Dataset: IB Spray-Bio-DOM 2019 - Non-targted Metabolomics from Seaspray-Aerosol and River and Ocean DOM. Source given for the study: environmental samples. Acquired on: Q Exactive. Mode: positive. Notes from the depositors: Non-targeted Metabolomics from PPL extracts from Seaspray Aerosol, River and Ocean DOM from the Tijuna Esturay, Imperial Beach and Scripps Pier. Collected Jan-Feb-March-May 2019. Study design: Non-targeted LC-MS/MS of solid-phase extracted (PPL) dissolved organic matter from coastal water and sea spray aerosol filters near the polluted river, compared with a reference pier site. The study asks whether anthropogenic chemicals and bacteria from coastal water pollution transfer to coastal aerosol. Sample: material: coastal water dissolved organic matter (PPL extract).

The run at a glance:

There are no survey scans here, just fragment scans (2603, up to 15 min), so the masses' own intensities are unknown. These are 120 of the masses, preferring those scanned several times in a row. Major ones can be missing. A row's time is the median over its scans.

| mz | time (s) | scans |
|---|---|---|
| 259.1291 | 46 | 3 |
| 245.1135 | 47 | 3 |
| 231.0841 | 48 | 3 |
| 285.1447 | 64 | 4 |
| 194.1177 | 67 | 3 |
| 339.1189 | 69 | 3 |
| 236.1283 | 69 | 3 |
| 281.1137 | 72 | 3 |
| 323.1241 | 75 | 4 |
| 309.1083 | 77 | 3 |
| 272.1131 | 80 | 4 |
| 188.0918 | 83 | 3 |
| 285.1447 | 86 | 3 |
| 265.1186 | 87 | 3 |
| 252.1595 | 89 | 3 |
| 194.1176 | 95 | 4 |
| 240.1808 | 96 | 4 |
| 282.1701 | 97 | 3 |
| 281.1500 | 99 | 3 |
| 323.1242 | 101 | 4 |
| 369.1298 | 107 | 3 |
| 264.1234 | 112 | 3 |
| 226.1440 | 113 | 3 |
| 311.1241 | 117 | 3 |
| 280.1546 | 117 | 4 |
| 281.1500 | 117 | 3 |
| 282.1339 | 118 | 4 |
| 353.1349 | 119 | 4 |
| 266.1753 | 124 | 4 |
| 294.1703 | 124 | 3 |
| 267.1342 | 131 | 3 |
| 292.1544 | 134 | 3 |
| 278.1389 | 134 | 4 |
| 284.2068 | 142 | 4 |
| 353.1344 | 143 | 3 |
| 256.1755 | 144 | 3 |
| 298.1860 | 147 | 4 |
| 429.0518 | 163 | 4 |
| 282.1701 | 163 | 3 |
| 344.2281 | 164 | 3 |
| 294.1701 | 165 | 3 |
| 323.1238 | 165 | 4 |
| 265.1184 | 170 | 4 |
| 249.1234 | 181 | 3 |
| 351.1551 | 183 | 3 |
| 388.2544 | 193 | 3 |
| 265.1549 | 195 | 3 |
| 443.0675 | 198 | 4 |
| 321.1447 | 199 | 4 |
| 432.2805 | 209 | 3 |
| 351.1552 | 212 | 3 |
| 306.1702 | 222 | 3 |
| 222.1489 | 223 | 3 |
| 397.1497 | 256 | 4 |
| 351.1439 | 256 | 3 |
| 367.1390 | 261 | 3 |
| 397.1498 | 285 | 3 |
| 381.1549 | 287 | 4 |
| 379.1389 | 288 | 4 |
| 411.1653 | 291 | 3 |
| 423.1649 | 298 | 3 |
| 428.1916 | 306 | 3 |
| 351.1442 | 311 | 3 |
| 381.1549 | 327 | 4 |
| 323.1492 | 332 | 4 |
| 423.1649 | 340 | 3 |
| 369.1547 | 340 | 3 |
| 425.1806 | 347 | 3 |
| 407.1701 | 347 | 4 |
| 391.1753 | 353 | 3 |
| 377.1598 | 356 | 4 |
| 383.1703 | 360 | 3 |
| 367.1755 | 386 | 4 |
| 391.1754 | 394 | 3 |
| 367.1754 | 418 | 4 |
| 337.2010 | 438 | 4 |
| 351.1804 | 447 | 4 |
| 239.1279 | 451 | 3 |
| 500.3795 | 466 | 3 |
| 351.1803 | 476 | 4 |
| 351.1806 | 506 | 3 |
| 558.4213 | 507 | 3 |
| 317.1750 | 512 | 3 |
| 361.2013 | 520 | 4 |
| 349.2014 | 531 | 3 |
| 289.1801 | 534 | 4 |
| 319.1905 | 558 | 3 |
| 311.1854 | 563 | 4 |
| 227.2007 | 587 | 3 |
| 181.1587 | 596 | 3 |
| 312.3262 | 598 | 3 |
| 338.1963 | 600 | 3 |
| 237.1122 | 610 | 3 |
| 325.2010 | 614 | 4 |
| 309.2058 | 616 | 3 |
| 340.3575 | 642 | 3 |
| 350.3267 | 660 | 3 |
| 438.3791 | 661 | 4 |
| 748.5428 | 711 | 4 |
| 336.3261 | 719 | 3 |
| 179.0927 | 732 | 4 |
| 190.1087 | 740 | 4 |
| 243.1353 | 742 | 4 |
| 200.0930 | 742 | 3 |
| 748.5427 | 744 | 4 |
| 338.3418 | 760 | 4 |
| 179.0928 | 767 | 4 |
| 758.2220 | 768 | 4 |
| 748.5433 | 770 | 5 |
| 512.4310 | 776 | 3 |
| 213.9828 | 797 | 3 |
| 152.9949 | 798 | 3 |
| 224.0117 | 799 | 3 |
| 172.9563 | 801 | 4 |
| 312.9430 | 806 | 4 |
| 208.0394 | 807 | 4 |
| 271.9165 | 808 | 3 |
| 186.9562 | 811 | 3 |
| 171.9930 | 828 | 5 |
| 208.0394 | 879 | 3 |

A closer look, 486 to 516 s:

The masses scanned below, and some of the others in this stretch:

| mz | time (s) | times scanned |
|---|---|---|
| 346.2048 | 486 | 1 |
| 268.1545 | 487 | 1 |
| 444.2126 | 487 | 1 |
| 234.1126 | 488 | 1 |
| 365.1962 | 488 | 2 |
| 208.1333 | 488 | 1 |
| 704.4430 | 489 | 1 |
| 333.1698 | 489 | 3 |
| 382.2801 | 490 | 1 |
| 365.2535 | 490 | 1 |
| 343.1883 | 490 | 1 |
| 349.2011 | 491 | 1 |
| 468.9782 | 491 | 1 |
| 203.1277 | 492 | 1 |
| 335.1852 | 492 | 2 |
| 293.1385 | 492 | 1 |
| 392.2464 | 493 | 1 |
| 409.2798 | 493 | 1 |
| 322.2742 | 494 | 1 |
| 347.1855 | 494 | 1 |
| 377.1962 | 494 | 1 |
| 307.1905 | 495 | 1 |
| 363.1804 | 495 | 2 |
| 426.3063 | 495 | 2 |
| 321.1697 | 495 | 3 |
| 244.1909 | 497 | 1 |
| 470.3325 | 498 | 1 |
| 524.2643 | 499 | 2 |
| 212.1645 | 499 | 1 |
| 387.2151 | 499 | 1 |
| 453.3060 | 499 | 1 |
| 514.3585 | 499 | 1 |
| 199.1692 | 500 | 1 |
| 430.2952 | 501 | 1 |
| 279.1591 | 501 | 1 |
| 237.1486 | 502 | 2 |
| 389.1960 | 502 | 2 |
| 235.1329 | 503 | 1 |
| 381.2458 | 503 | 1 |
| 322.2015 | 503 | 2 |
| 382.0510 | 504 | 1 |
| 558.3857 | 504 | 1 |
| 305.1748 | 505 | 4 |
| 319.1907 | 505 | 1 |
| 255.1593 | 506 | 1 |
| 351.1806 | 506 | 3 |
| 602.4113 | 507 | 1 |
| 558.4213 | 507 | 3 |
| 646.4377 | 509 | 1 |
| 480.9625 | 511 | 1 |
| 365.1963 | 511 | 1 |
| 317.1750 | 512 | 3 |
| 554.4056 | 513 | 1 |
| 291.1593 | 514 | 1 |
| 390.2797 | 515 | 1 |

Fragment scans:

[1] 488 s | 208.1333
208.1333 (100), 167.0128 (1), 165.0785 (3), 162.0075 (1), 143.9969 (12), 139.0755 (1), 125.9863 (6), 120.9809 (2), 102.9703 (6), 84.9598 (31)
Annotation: Best ion formula, uncertain: C12H18NO2+. Another ion of the same compound would help confirm this.

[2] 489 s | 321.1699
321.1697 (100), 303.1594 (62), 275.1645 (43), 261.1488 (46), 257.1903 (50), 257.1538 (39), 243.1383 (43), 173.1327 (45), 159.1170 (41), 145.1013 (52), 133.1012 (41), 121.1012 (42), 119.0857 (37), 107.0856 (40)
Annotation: C18H25O5+; most likely C18H24O5 as [M+H]+. No structure assigned.
Annotated peaks: m/z 321.1697 C18H25O5+ precursor | m/z 303.1594 C18H23O4+ (H2O lost) | m/z 275.1645 C17H23O3+ (CH2O2 lost) | m/z 261.1488 C16H21O3+ (C2H4O2 lost) | m/z 257.1538 C17H21O2+ (CH2O2 + H2O lost) | m/z 243.1383 C16H19O2+ (C2H6O3 lost) | m/z 173.1327 C13H17+ (C5H8O5 lost) | m/z 159.1170 C12H15+ (C6H10O5 lost) | m/z 145.1013 C11H13+ (C7H12O5 lost) | m/z 133.1012 C10H13+ (C8H12O5 lost) | m/z 121.1012 C9H13+ | m/z 119.0857 C9H11+ | m/z 107.0856 C8H11+

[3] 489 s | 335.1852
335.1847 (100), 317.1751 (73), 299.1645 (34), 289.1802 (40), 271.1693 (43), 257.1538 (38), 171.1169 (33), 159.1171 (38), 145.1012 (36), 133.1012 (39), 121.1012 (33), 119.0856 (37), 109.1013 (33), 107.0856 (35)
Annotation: The ion is C19H27O5+.
Annotated peaks: m/z 335.1847 C19H27O5+ precursor | m/z 317.1751 C19H25O4+ (H2O lost) | m/z 299.1645 C19H23O3+ (2 H2O lost) | m/z 289.1802 C18H25O3+ (CH2O2 lost) | m/z 271.1693 C18H23O2+ (CH2O2 + H2O lost) | m/z 257.1538 C17H21O2+ (C2H6O3 lost) | m/z 171.1169 C13H15+ (C6H12O5 lost) | m/z 159.1171 C12H15+ (C7H12O5 lost) | m/z 145.1012 C11H13+ (C8H14O5 lost) | m/z 133.1012 C10H13+ | m/z 121.1012 C9H13+ | m/z 119.0856 C9H11+ | m/z 109.1013 C8H13+ | m/z 107.0856 C8H11+

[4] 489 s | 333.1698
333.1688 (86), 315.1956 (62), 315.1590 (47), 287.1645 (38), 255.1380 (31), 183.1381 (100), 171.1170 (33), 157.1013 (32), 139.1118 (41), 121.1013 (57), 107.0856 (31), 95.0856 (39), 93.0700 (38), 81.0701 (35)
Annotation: The ion is C19H25O5+.
Annotated peaks: m/z 333.1688 C19H25O5+ precursor | m/z 315.1590 C19H23O4+ (H2O lost) | m/z 287.1645 C18H23O3+ (CH2O2 lost) | m/z 255.1380 C17H19O2+ (C2H6O3 lost) | m/z 183.1381 C11H19O2+ (C8H6O3 lost) | m/z 171.1170 C13H15+ (C6H10O5 lost) | m/z 157.1013 C12H13+ (C7H12O5 lost) | m/z 139.1118 C9H15O+ (C10H10O4 lost) | m/z 121.1013 C9H13+ | m/z 107.0856 C8H11+ | m/z 95.0856 C7H11+ | m/z 93.0700 C7H9+ | m/z 81.0701 C6H9+

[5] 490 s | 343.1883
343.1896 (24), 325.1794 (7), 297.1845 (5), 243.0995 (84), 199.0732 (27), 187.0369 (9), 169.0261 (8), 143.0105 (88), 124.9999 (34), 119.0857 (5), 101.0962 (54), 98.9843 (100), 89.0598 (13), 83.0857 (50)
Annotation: [M+H]+ of C14H31O7P; best candidate, uncertain: bis(2-butoxyethyl) 2-hydroxyethyl phosphate, CCCCOCCOP(=O)(OCCO)OCCOCCCC. Class: Organic phosphoric acids and derivatives.
Candidates for C14H31O7P [M+H]+, with the chance of each: bis(2-butoxyethyl) 2-hydroxyethyl phosphate, CCCCOCCOP(=O)(OCCO)OCCOCCCC, p=0.62 | CCCCOCCOCCOP(=O)(O)OCCOCCCC (in silico), p=0.05 | something else, p=0.33
Annotated peaks: m/z 343.1896 C14H32O7P+ precursor | m/z 243.0995 C8H20O6P+ (C6H12O lost) | m/z 199.0732 C6H16O5P+ (C8H16O2 lost) | m/z 187.0369 C4H12O6P+ (C10H20O lost) | m/z 169.0261 C4H10O5P+ (C10H22O2 lost) | m/z 143.0105 C2H8O5P+ | m/z 124.9999 C2H6O4P+ | m/z 119.0857 C9H11+ | m/z 101.0962 C6H13O+ | m/z 98.9843 H4O4P+ | m/z 89.0598 C4H9O2+ | m/z 83.0857 C6H11+

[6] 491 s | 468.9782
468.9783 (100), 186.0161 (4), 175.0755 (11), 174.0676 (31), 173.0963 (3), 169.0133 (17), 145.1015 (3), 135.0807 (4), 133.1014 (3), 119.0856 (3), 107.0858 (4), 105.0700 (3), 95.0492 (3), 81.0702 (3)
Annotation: Small ions: 145.1015 C11H13+, 135.0807 C9H11O+, 133.1014 C10H13+, 119.0856 C9H11+, 107.0858 C8H11+, 105.0700 C8H9+, 95.0492 C6H7O+, 81.0702 C6H9+. No formula scored well. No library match.

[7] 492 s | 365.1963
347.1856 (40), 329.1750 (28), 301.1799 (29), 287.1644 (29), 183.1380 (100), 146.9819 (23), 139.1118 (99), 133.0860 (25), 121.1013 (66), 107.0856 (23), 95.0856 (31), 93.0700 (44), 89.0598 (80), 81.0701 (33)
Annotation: C20H29O6+; most likely C20H28O6 as [M+H]+. No structure assigned.
Annotated peaks: m/z 347.1856 C20H27O5+ (H2O lost) | m/z 329.1750 C20H25O4+ (2 H2O lost) | m/z 301.1799 C19H25O3+ (CH2O2 + H2O lost) | m/z 287.1644 C18H23O3+ (C2H6O3 lost) | m/z 183.1380 C11H19O2+ (C9H10O4 lost) | m/z 139.1118 C9H15O+ | m/z 133.0860 C6H13O3+ | m/z 121.1013 C9H13+ | m/z 107.0856 C8H11+ | m/z 95.0856 C7H11+ | m/z 93.0700 C7H9+ | m/z 89.0598 C4H9O2+ | m/z 81.0701 C6H9+

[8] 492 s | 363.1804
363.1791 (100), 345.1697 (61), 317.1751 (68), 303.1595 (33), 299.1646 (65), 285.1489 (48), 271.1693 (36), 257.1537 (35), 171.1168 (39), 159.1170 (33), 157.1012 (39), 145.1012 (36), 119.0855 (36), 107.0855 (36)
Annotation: C20H27O6+; most likely C20H26O6 as [M+H]+. No structure assigned.
Annotated peaks: m/z 363.1791 C20H27O6+ precursor | m/z 345.1697 C20H25O5+ (H2O lost) | m/z 317.1751 C19H25O4+ (CH2O2 lost) | m/z 303.1595 C18H23O4+ (C2H4O2 lost) | m/z 299.1646 C19H23O3+ (CH2O2 + H2O lost) | m/z 285.1489 C18H21O3+ (C2H6O3 lost) | m/z 271.1693 C18H23O2+ (C2H4O4 lost) | m/z 257.1537 C17H21O2+ (C3H6O4 lost) | m/z 171.1168 C13H15+ (C7H12O6 lost) | m/z 159.1170 C12H15+ | m/z 157.1012 C12H13+ | m/z 145.1012 C11H13+ | m/z 119.0855 C9H11+ | m/z 107.0855 C8H11+

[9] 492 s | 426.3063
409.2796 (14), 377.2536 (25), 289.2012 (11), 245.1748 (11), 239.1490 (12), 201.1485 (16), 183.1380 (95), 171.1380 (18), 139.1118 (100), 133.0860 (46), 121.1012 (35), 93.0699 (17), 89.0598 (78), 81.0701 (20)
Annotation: C20H44NO8+; most likely C20H40O8 as [M+NH4]+. No structure assigned.
Candidates for C20H40O8 [M+NH4]+, with the chance of each: COC(=O)CCCCCCCCOCCOCCOCCOCCOCCO (in silico), p=0.13 | something else, p=0.87
Annotated peaks: m/z 409.2796 C20H41O8+ (NH3 lost) | m/z 377.2536 C19H37O7+ | m/z 239.1490 C10H23O6+ (C10H21NO2 lost) | m/z 201.1485 C11H21O3+ | m/z 183.1380 C11H19O2+ | m/z 171.1380 C10H19O2+ | m/z 139.1118 C9H15O+ | m/z 133.0860 C6H13O3+ | m/z 121.1012 C9H13+ | m/z 93.0699 C7H9+ | m/z 89.0598 C4H9O2+ | m/z 81.0701 C6H9+

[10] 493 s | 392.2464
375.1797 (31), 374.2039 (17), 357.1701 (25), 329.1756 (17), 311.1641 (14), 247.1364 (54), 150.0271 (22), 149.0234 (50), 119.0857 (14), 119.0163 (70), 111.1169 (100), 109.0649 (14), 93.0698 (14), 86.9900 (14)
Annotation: Best ion formula, uncertain: C19H38NO5S+.
Annotated peaks: m/z 247.1364 C12H23O3S+ (C7H15NO2 lost) | m/z 149.0234 C8H5O3+ | m/z 119.0857 C9H11+ | m/z 119.0163 C4H7O2S+ | m/z 111.1169 C8H15+ | m/z 109.0649 C7H9O+ | m/z 93.0698 C7H9+ | m/z 86.9900 C3H3OS+

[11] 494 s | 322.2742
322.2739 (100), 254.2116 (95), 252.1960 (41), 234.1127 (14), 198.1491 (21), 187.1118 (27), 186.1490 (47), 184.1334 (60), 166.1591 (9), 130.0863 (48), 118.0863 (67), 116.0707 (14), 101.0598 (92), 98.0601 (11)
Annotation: C20H36NO2+; most likely C20H35NO2 as [M+H]+. No structure assigned.
Annotated peaks: m/z 322.2739 C20H36NO2+ precursor | m/z 254.2116 C15H28NO2+ (C5H8 lost) | m/z 252.1960 C15H26NO2+ (C5H10 lost) | m/z 198.1491 C11H20NO2+ (C9H16 lost) | m/z 186.1490 C10H20NO2+ (C10H16 lost) | m/z 184.1334 C10H18NO2+ (C10H18 lost) | m/z 166.1591 C11H20N+ (C9H16O2 lost) | m/z 130.0863 C6H12NO2+ (C14H24 lost) | m/z 118.0863 C5H12NO2+ | m/z 116.0707 C5H10NO2+ | m/z 101.0598 C5H9O2+ | m/z 98.0601 C5H8NO+

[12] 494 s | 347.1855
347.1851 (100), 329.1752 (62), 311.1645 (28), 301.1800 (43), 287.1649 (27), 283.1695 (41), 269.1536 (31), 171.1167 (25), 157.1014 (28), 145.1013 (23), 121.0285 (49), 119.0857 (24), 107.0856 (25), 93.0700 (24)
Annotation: The ion is C20H27O5+.
Annotated peaks: m/z 347.1851 C20H27O5+ precursor | m/z 329.1752 C20H25O4+ (H2O lost) | m/z 311.1645 C20H23O3+ (2 H2O lost) | m/z 301.1800 C19H25O3+ (CH2O2 lost) | m/z 287.1649 C18H23O3+ (C2H4O2 lost) | m/z 283.1695 C19H23O2+ (CH2O2 + H2O lost) | m/z 269.1536 C18H21O2+ (C2H6O3 lost) | m/z 171.1167 C13H15+ (C7H12O5 lost) | m/z 157.1014 C12H13+ (C8H14O5 lost) | m/z 145.1013 C11H13+ | m/z 121.0285 C7H5O2+ | m/z 119.0857 C9H11+ | m/z 107.0856 C8H11+ | m/z 93.0700 C7H9+

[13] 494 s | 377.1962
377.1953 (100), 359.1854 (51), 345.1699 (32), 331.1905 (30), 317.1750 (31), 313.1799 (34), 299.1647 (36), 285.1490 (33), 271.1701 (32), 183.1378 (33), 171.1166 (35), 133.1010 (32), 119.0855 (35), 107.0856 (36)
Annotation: The ion is C21H29O6+. Class: Prenol lipids.
Annotated peaks: m/z 377.1953 C21H29O6+ precursor | m/z 359.1854 C21H27O5+ (H2O lost) | m/z 345.1699 C20H25O5+ (CH4O lost) | m/z 331.1905 C20H27O4+ (CH2O2 lost) | m/z 317.1750 C19H25O4+ (C2H4O2 lost) | m/z 313.1799 C20H25O3+ (CH2O2 + H2O lost) | m/z 299.1647 C19H23O3+ (C2H6O3 lost) | m/z 285.1490 C18H21O3+ (C3H8O3 lost) | m/z 271.1701 C18H23O2+ (C3H6O4 lost) | m/z 183.1378 C11H19O2+ (C10H10O4 lost) | m/z 171.1166 C13H15+ | m/z 133.1010 C10H13+ | m/z 119.0855 C9H11+ | m/z 107.0856 C8H11+

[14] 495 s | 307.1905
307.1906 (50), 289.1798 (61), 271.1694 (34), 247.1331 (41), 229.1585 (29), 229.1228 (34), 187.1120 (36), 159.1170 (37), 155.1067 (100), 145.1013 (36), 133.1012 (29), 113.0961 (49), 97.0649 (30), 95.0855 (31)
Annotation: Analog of Damsin (C=C1C(=O)OC2C1CCC(C)C1CCC(=O)C12C); mass difference +58.0419, +C3H6O. That gives C18H26O4 ([M+H]+). Treat the relationship as a lead only.
Annotated peaks: m/z 307.1906 C18H27O4+ precursor | m/z 289.1798 C18H25O3+ (H2O lost) | m/z 271.1694 C18H23O2+ (2 H2O lost) | m/z 247.1331 C15H19O3+ (C3H8O lost) | m/z 229.1585 C16H21O+ (C2H6O3 lost) | m/z 229.1228 C15H17O2+ | m/z 187.1120 C13H15O+ (C5H12O3 lost) | m/z 159.1170 C12H15+ (C6H12O4 lost) | m/z 155.1067 C9H15O2+ (C9H12O2 lost) | m/z 145.1013 C11H13+ (C7H14O4 lost) | m/z 133.1012 C10H13+ (C8H14O4 lost) | m/z 97.0649 C6H9O+ | m/z 95.0855 C7H11+

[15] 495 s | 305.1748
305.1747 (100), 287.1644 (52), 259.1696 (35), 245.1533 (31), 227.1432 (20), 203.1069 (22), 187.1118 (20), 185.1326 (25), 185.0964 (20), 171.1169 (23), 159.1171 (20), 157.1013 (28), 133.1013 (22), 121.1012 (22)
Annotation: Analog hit: parthenolide | C=C1C(=O)OC2C1CCC(C)=CCCC1(C)OC21 | [M+H]+ | delta +56.0262 | +C3H4O. Ion C18H25O4+, neutral C18H24O4. Treat the relationship as a lead only.
Annotated peaks: m/z 305.1747 C18H25O4+ precursor | m/z 287.1644 C18H23O3+ (H2O lost) | m/z 259.1696 C17H23O2+ (CH2O2 lost) | m/z 245.1533 C16H21O2+ (C2H4O2 lost) | m/z 227.1432 C16H19O+ (C2H6O3 lost) | m/z 203.1069 C13H15O2+ (C5H10O2 lost) | m/z 187.1118 C13H15O+ (C5H10O3 lost) | m/z 185.1326 C14H17+ (C4H8O4 lost) | m/z 185.0964 C13H13O+ (C5H12O3 lost) | m/z 171.1169 C13H15+ (C5H10O4 lost) | m/z 159.1171 C12H15+ (C6H10O4 lost) | m/z 157.1013 C12H13+ (C6H12O4 lost) | m/z 133.1013 C10H13+ (C8H12O4 lost) | m/z 121.1012 C9H13+ (C9H12O4 lost)

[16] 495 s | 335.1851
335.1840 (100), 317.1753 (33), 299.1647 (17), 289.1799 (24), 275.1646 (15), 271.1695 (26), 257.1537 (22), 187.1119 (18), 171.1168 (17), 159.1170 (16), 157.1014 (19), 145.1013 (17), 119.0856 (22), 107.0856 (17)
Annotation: The ion is C19H27O5+.
Annotated peaks: m/z 335.1840 C19H27O5+ precursor | m/z 317.1753 C19H25O4+ (H2O lost) | m/z 299.1647 C19H23O3+ (2 H2O lost) | m/z 289.1799 C18H25O3+ (CH2O2 lost) | m/z 275.1646 C17H23O3+ (C2H4O2 lost) | m/z 271.1695 C18H23O2+ (CH2O2 + H2O lost) | m/z 257.1537 C17H21O2+ (C2H6O3 lost) | m/z 187.1119 C13H15O+ (C6H12O4 lost) | m/z 171.1168 C13H15+ (C6H12O5 lost) | m/z 159.1170 C12H15+ (C7H12O5 lost) | m/z 157.1014 C12H13+ (C7H14O5 lost) | m/z 145.1013 C11H13+ (C8H14O5 lost) | m/z 119.0856 C9H11+ | m/z 107.0856 C8H11+

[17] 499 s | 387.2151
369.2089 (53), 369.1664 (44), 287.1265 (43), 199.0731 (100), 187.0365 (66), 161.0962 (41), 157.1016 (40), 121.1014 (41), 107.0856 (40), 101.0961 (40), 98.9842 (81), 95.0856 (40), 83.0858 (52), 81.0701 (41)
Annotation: C16H36O8P+; most likely C16H35O8P as [M+H]+. No structure assigned. Class: Organic phosphoric acids and derivatives.
Candidates for C16H35O8P [M+H]+, with the chance of each: CCCCOCCOP(=O)(OCCOCCO)OCCOCCCC (in silico), p=0.15 | something else, p=0.85
Annotated peaks: m/z 287.1265 C10H24O7P+ (C6H12O lost) | m/z 199.0731 C6H16O5P+ (C10H20O3 lost) | m/z 187.0365 C4H12O6P+ | m/z 161.0962 C11H13O+ | m/z 157.1016 C12H13+ | m/z 121.1014 C9H13+ | m/z 107.0856 C8H11+ | m/z 101.0961 C6H13O+ | m/z 98.9842 H4O4P+ | m/z 95.0856 C7H11+ | m/z 83.0858 C6H11+ | m/z 81.0701 C6H9+

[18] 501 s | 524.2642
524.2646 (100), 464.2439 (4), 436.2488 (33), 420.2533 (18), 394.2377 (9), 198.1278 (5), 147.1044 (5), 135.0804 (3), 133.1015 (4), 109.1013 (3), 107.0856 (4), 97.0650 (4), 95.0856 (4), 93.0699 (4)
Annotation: Neutral losses: C2H4O2 to 464.2439. Candidate ion formulas, none certain: C30H38NO7+ 0.90. Top candidate: [M+H]+ of C30H37NO7. If C30H38NO7+: peaks explained: 464.2439 C28H34NO5+, 436.2488 C27H34NO4+, 420.2533 C27H34NO3+, 394.2377 C25H32NO3+, 198.1278 C14H16N+, 135.0804 C9H11O+, 133.1015 C10H13+, 109.1013 C8H13+, 107.0856 C8H11+, 97.0650 C6H9O+, 95.0856 C7H11+, 93.0699 C7H9+. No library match.

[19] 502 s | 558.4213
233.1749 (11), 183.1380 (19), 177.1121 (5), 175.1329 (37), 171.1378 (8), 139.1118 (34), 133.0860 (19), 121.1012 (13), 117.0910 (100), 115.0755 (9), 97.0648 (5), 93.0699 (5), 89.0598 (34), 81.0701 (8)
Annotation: C27H60NO10+; most likely C27H56O10 as [M+NH4]+. No structure assigned.
Annotated peaks: m/z 233.1749 C12H25O4+ | m/z 183.1380 C11H19O2+ | m/z 177.1121 C8H17O4+ | m/z 175.1329 C9H19O3+ | m/z 171.1378 C10H19O2+ | m/z 139.1118 C9H15O+ | m/z 133.0860 C6H13O3+ | m/z 121.1012 C9H13+ | m/z 117.0910 C6H13O2+ | m/z 115.0755 C6H11O2+ | m/z 97.0648 C6H9O+ | m/z 93.0699 C7H9+ | m/z 89.0598 C4H9O2+ | m/z 81.0701 C6H9+

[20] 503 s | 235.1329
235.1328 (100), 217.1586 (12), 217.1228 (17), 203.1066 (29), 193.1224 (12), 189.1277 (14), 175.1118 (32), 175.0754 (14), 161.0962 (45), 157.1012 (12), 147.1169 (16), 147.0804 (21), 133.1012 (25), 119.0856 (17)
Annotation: The ion is C14H19O3+.
Annotated peaks: m/z 235.1328 C14H19O3+ precursor | m/z 217.1228 C14H17O2+ (H2O lost) | m/z 203.1066 C13H15O2+ (CH4O lost) | m/z 193.1224 C12H17O2+ (C2H2O lost) | m/z 189.1277 C13H17O+ (CH2O2 lost) | m/z 175.1118 C12H15O+ (C2H4O2 lost) | m/z 175.0754 C11H11O2+ (C3H8O lost) | m/z 161.0962 C11H13O+ (C3H6O2 lost) | m/z 157.1012 C12H13+ (C2H6O3 lost) | m/z 147.1169 C11H15+ (C3H4O3 lost) | m/z 147.0804 C10H11O+ (C4H8O2 lost) | m/z 133.1012 C10H13+ (C4H6O3 lost) | m/z 119.0856 C9H11+ (C5H8O3 lost)

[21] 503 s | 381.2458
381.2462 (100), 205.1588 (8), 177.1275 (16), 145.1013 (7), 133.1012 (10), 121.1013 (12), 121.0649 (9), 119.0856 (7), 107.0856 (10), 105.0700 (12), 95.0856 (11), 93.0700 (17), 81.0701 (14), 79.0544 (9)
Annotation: Candidate ion formulas, none certain: C22H37O3S+ 0.56. If C22H37O3S+: assigned ions: 205.1588 C14H21O+, 177.1275 C12H17O+, 145.1013 C11H13+, 133.1012 C10H13+, 121.1013 C9H13+, 121.0649 C8H9O+, 119.0856 C9H11+, 107.0856 C8H11+, 105.0700 C8H9+, 95.0856 C7H11+, 93.0700 C7H9+, 81.0701 C6H9+, 79.0544 C6H7+. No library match.

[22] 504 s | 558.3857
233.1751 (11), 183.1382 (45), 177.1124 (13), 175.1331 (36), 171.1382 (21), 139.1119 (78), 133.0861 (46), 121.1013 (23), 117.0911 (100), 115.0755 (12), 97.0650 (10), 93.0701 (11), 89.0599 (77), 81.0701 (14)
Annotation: C26H56NO11+; most likely C26H52O11 as [M+NH4]+. No structure assigned.
Annotated peaks: m/z 233.1751 C12H25O4+ | m/z 183.1382 C11H19O2+ | m/z 177.1124 C8H17O4+ | m/z 175.1331 C9H19O3+ | m/z 171.1382 C10H19O2+ | m/z 139.1119 C9H15O+ | m/z 133.0861 C6H13O3+ | m/z 121.1013 C9H13+ | m/z 117.0911 C6H13O2+ | m/z 115.0755 C6H11O2+ | m/z 97.0650 C6H9O+ | m/z 93.0701 C7H9+ | m/z 89.0599 C4H9O2+ | m/z 81.0701 C6H9+

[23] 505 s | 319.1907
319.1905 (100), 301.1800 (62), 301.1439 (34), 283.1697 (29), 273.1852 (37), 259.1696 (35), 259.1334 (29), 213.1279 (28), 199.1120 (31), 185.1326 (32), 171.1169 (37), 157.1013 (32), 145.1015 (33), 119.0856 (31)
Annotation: The ion is C19H27O4+.
Annotated peaks: m/z 319.1905 C19H27O4+ precursor | m/z 301.1800 C19H25O3+ (H2O lost) | m/z 283.1697 C19H23O2+ (2 H2O lost) | m/z 273.1852 C18H25O2+ (CH2O2 lost) | m/z 259.1696 C17H23O2+ (C2H4O2 lost) | m/z 259.1334 C16H19O3+ (C3H8O lost) | m/z 213.1279 C15H17O+ (C4H10O3 lost) | m/z 199.1120 C14H15O+ (C5H12O3 lost) | m/z 185.1326 C14H17+ (C5H10O4 lost) | m/z 171.1169 C13H15+ (C6H12O4 lost) | m/z 157.1013 C12H13+ (C7H14O4 lost) | m/z 145.1015 C11H13+ (C8H14O4 lost) | m/z 119.0856 C9H11+

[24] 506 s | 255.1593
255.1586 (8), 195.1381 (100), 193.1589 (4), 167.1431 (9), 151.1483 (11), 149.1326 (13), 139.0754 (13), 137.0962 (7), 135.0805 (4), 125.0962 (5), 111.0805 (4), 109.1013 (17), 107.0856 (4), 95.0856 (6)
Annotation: The ion is C14H23O4+.
Annotated peaks: m/z 255.1586 C14H23O4+ precursor | m/z 195.1381 C12H19O2+ (C2H4O2 lost) | m/z 167.1431 C11H19O+ (C3H4O3 lost) | m/z 151.1483 C11H19+ (C3H4O4 lost) | m/z 149.1326 C11H17+ (C3H6O4 lost) | m/z 139.0754 C8H11O2+ (C6H12O2 lost) | m/z 137.0962 C9H13O+ (C5H10O3 lost) | m/z 135.0805 C9H11O+ (C5H12O3 lost) | m/z 125.0962 C8H13O+ (C6H10O3 lost) | m/z 109.1013 C8H13+ (C6H10O4 lost) | m/z 107.0856 C8H11+ (C6H12O4 lost) | m/z 95.0856 C7H11+ (C7H12O4 lost)

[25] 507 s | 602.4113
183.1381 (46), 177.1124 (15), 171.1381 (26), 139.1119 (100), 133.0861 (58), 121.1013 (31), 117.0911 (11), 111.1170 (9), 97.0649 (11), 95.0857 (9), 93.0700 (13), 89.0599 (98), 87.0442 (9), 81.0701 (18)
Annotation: C28H60NO12+; most likely C28H56O12 as [M+NH4]+. No structure assigned.
Annotated peaks: m/z 183.1381 C11H19O2+ | m/z 177.1124 C8H17O4+ | m/z 171.1381 C10H19O2+ | m/z 139.1119 C9H15O+ | m/z 133.0861 C6H13O3+ | m/z 121.1013 C9H13+ | m/z 117.0911 C6H13O2+ | m/z 111.1170 C8H15+ | m/z 97.0649 C6H9O+ | m/z 95.0857 C7H11+ | m/z 93.0700 C7H9+ | m/z 89.0599 C4H9O2+ | m/z 87.0442 C4H7O2+ | m/z 81.0701 C6H9+

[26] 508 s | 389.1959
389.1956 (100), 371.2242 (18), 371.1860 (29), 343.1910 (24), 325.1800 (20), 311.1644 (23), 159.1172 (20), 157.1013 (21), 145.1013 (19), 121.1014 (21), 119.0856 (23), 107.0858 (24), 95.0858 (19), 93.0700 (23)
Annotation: The ion is C22H29O6+.
Annotated peaks: m/z 389.1956 C22H29O6+ precursor | m/z 371.1860 C22H27O5+ (H2O lost) | m/z 343.1910 C21H27O4+ (CH2O2 lost) | m/z 325.1800 C21H25O3+ (CH2O2 + H2O lost) | m/z 311.1644 C20H23O3+ (C2H6O3 lost) | m/z 159.1172 C12H15+ | m/z 157.1013 C12H13+ | m/z 145.1013 C11H13+ | m/z 121.1014 C9H13+ | m/z 119.0856 C9H11+ | m/z 107.0858 C8H11+ | m/z 95.0858 C7H11+ | m/z 93.0700 C7H9+

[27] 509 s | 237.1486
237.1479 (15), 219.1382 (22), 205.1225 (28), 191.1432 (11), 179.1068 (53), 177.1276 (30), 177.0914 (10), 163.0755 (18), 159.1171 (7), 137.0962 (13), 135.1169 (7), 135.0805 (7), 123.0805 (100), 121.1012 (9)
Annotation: The ion is C14H21O3+.
Candidates for C14H20O3 [M+H]+, with the chance of each: CC(=O)C=C(C)C12OOC(C=C1C)CC2(C)C, p=0.19 | CC(=O)C=C(C)C12OC1(C)C1OC1CC2(C)C, p=0.05 | something else, p=0.76
Annotated peaks: m/z 237.1479 C14H21O3+ precursor | m/z 219.1382 C14H19O2+ (H2O lost) | m/z 205.1225 C13H17O2+ (CH4O lost) | m/z 191.1432 C13H19O+ (CH2O2 lost) | m/z 179.1068 C11H15O2+ (C3H6O lost) | m/z 177.1276 C12H17O+ (C2H4O2 lost) | m/z 177.0914 C11H13O2+ (C3H8O lost) | m/z 163.0755 C10H11O2+ (C4H10O lost) | m/z 159.1171 C12H15+ (C2H6O3 lost) | m/z 137.0962 C9H13O+ (C5H8O2 lost) | m/z 135.1169 C10H15+ (C4H6O3 lost) | m/z 135.0805 C9H11O+ (C5H10O2 lost) | m/z 123.0805 C8H11O+ (C6H10O2 lost) | m/z 121.1012 C9H13+ (C5H8O3 lost)

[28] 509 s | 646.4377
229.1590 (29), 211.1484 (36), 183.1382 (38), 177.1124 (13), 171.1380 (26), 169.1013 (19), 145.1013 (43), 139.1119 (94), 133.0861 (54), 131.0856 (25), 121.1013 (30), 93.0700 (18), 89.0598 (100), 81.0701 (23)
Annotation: C30H64NO13+; most likely C30H60O13 as [M+NH4]+. No structure assigned. Class: Fatty Acyls.
Annotated peaks: m/z 229.1590 C16H21O+ | m/z 211.1484 C16H19+ | m/z 183.1382 C11H19O2+ | m/z 177.1124 C8H17O4+ | m/z 171.1380 C10H19O2+ | m/z 169.1013 C13H13+ | m/z 145.1013 C11H13+ | m/z 139.1119 C9H15O+ | m/z 133.0861 C6H13O3+ | m/z 131.0856 C10H11+ | m/z 121.1013 C9H13+ | m/z 93.0700 C7H9+ | m/z 89.0598 C4H9O2+ | m/z 81.0701 C6H9+

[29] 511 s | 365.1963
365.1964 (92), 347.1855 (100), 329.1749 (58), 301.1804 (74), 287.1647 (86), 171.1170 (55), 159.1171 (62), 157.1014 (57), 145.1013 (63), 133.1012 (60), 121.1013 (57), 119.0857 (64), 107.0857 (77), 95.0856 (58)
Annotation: The ion is C20H29O6+.
Annotated peaks: m/z 365.1964 C20H29O6+ precursor | m/z 347.1855 C20H27O5+ (H2O lost) | m/z 329.1749 C20H25O4+ (2 H2O lost) | m/z 301.1804 C19H25O3+ (CH2O2 + H2O lost) | m/z 287.1647 C18H23O3+ (C2H6O3 lost) | m/z 171.1170 C13H15+ (C7H14O6 lost) | m/z 159.1171 C12H15+ | m/z 157.1014 C12H13+ | m/z 145.1013 C11H13+ | m/z 133.1012 C10H13+ | m/z 121.1013 C9H13+ | m/z 119.0857 C9H11+ | m/z 107.0857 C8H11+ | m/z 95.0856 C7H11+

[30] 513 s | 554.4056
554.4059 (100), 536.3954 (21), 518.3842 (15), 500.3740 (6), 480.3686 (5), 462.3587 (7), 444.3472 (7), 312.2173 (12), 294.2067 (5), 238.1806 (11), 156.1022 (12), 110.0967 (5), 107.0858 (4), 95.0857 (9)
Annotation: C31H56NO7+; most likely C31H55NO7 as [M+H]+. No structure assigned.
Annotated peaks: m/z 554.4059 C31H56NO7+ precursor | m/z 536.3954 C31H54NO6+ (H2O lost) | m/z 518.3842 C31H52NO5+ (2 H2O lost) | m/z 500.3740 C31H50NO4+ (3 H2O lost) | m/z 480.3686 C28H50NO5+ (C3H6O2 lost) | m/z 462.3587 C28H48NO4+ (C3H8O3 lost) | m/z 444.3472 C28H46NO3+ | m/z 312.2173 C17H30NO4+ | m/z 294.2067 C17H28NO3+ | m/z 238.1806 C14H24NO2+ | m/z 156.1022 C8H14NO2+ | m/z 110.0967 C7H12N+ | m/z 107.0858 C8H11+ | m/z 95.0857 C7H11+

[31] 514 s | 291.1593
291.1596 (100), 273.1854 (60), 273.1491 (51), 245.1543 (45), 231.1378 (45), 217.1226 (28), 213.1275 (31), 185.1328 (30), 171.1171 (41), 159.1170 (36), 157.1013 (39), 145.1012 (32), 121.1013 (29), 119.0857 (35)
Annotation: The ion is C17H23O4+.
Annotated peaks: m/z 291.1596 C17H23O4+ precursor | m/z 273.1491 C17H21O3+ (H2O lost) | m/z 245.1543 C16H21O2+ (CH2O2 lost) | m/z 231.1378 C15H19O2+ (C2H4O2 lost) | m/z 217.1226 C14H17O2+ (C3H6O2 lost) | m/z 213.1275 C15H17O+ (C2H6O3 lost) | m/z 185.1328 C14H17+ (C3H6O4 lost) | m/z 171.1171 C13H15+ (C4H8O4 lost) | m/z 159.1170 C12H15+ (C5H8O4 lost) | m/z 157.1013 C12H13+ (C5H10O4 lost) | m/z 145.1012 C11H13+ (C6H10O4 lost) | m/z 121.1013 C9H13+ (C8H10O4 lost) | m/z 119.0857 C9H11+ (C8H12O4 lost)

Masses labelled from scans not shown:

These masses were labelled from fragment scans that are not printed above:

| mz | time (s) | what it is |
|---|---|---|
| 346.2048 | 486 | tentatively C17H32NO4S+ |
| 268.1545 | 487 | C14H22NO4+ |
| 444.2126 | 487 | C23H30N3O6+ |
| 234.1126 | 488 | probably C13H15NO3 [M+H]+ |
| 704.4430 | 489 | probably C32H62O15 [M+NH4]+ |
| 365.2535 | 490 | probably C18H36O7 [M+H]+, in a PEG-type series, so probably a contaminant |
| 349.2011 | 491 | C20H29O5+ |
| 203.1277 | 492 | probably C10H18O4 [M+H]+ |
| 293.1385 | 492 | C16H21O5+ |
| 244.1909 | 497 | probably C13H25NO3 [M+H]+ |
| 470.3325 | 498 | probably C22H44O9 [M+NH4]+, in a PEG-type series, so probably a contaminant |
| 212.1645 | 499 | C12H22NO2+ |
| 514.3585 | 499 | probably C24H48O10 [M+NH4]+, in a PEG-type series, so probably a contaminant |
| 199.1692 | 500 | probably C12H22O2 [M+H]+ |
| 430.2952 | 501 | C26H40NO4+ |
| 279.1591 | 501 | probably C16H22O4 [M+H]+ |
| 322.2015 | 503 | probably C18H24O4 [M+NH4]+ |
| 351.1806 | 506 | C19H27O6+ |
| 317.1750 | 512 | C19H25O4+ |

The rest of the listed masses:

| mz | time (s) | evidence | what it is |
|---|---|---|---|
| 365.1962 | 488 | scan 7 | probably C20H28O6 [M+H]+ |
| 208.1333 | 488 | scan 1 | tentatively C12H18NO2+ |
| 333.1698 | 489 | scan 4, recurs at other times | C19H25O5+ (perhaps background, or a peak's tail) |
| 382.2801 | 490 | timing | probably [M+NH4]+ of the molecule that gives 365.2535 (C18H36O7), in a PEG-type series, so probably a contaminant |
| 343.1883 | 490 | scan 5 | tentatively bis(2-butoxyethyl) 2-hydroxyethyl phosphate, C14H31O7P [M+H]+, usually a lab contaminant |
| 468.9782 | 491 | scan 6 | unassigned |
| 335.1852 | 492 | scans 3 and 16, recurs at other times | C19H27O5+ (perhaps background, or a peak's tail) |
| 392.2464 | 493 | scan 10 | tentatively C19H38NO5S+ |
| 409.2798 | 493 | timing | probably [M+H]+ of the molecule that gives 426.3063 (C20H40O8), in a PEG-type series, so probably a contaminant |
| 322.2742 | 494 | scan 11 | probably C20H35NO2 [M+H]+ |
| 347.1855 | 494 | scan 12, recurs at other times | C20H27O5+ (perhaps background, or a peak's tail) |
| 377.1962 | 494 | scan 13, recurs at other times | C21H29O6+ (perhaps background, or a peak's tail) |
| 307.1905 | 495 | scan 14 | probably C18H26O4 [M+H]+ |
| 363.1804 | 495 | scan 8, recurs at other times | probably C20H26O6 [M+H]+ (perhaps background, or a peak's tail) |
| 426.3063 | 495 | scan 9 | probably C20H40O8 [M+NH4]+, in a PEG-type series, so probably a contaminant |
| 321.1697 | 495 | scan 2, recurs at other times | probably C18H24O5 [M+H]+ (perhaps background, or a peak's tail) |
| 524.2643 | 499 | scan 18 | unassigned |
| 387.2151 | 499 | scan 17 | probably C16H35O8P [M+H]+ |
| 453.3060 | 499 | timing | probably [M+H]+ of the molecule that gives 470.3325 (C22H44O9), in a PEG-type series, so probably a contaminant |
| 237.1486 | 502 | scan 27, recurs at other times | C14H21O3+ (perhaps background, or a peak's tail) |
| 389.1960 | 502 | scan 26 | C22H29O6+ |
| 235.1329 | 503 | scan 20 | C14H19O3+ |
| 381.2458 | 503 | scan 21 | unassigned |
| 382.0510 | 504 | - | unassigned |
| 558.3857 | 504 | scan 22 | probably C26H52O11 [M+NH4]+, in a PEG-type series, so probably a contaminant |
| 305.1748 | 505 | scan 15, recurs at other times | probably C18H24O4 [M+H]+ (perhaps background, or a peak's tail) |
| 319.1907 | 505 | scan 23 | C19H27O4+ |
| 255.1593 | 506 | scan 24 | C14H23O4+ |
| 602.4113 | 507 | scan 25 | probably C28H56O12 [M+NH4]+, in a PEG-type series, so probably a contaminant |
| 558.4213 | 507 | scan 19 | probably C27H56O10 [M+NH4]+ |
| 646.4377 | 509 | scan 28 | probably C30H60O13 [M+NH4]+, in a PEG-type series, so probably a contaminant |
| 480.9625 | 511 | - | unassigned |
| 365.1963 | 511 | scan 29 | C20H29O6+ |
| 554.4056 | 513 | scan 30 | probably C31H55NO7 [M+H]+ |
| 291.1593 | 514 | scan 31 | C17H23O4+ |
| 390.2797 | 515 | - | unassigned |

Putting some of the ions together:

- At 490 s, 2 masses probably come from one molecule, C18H36O7, in a PEG-type series, so probably a contaminant: 365.2535 [M+H]+ and 382.2801 [M+NH4]+.
- At 495 s, 2 masses probably come from one molecule, C20H40O8, in a PEG-type series, so probably a contaminant: 426.3063 [M+NH4]+ and 409.2798 [M+H]+.
- At 498 s, 2 masses probably come from one molecule, C22H44O9, in a PEG-type series, so probably a contaminant: 470.3325 [M+NH4]+ and 453.3060 [M+H]+.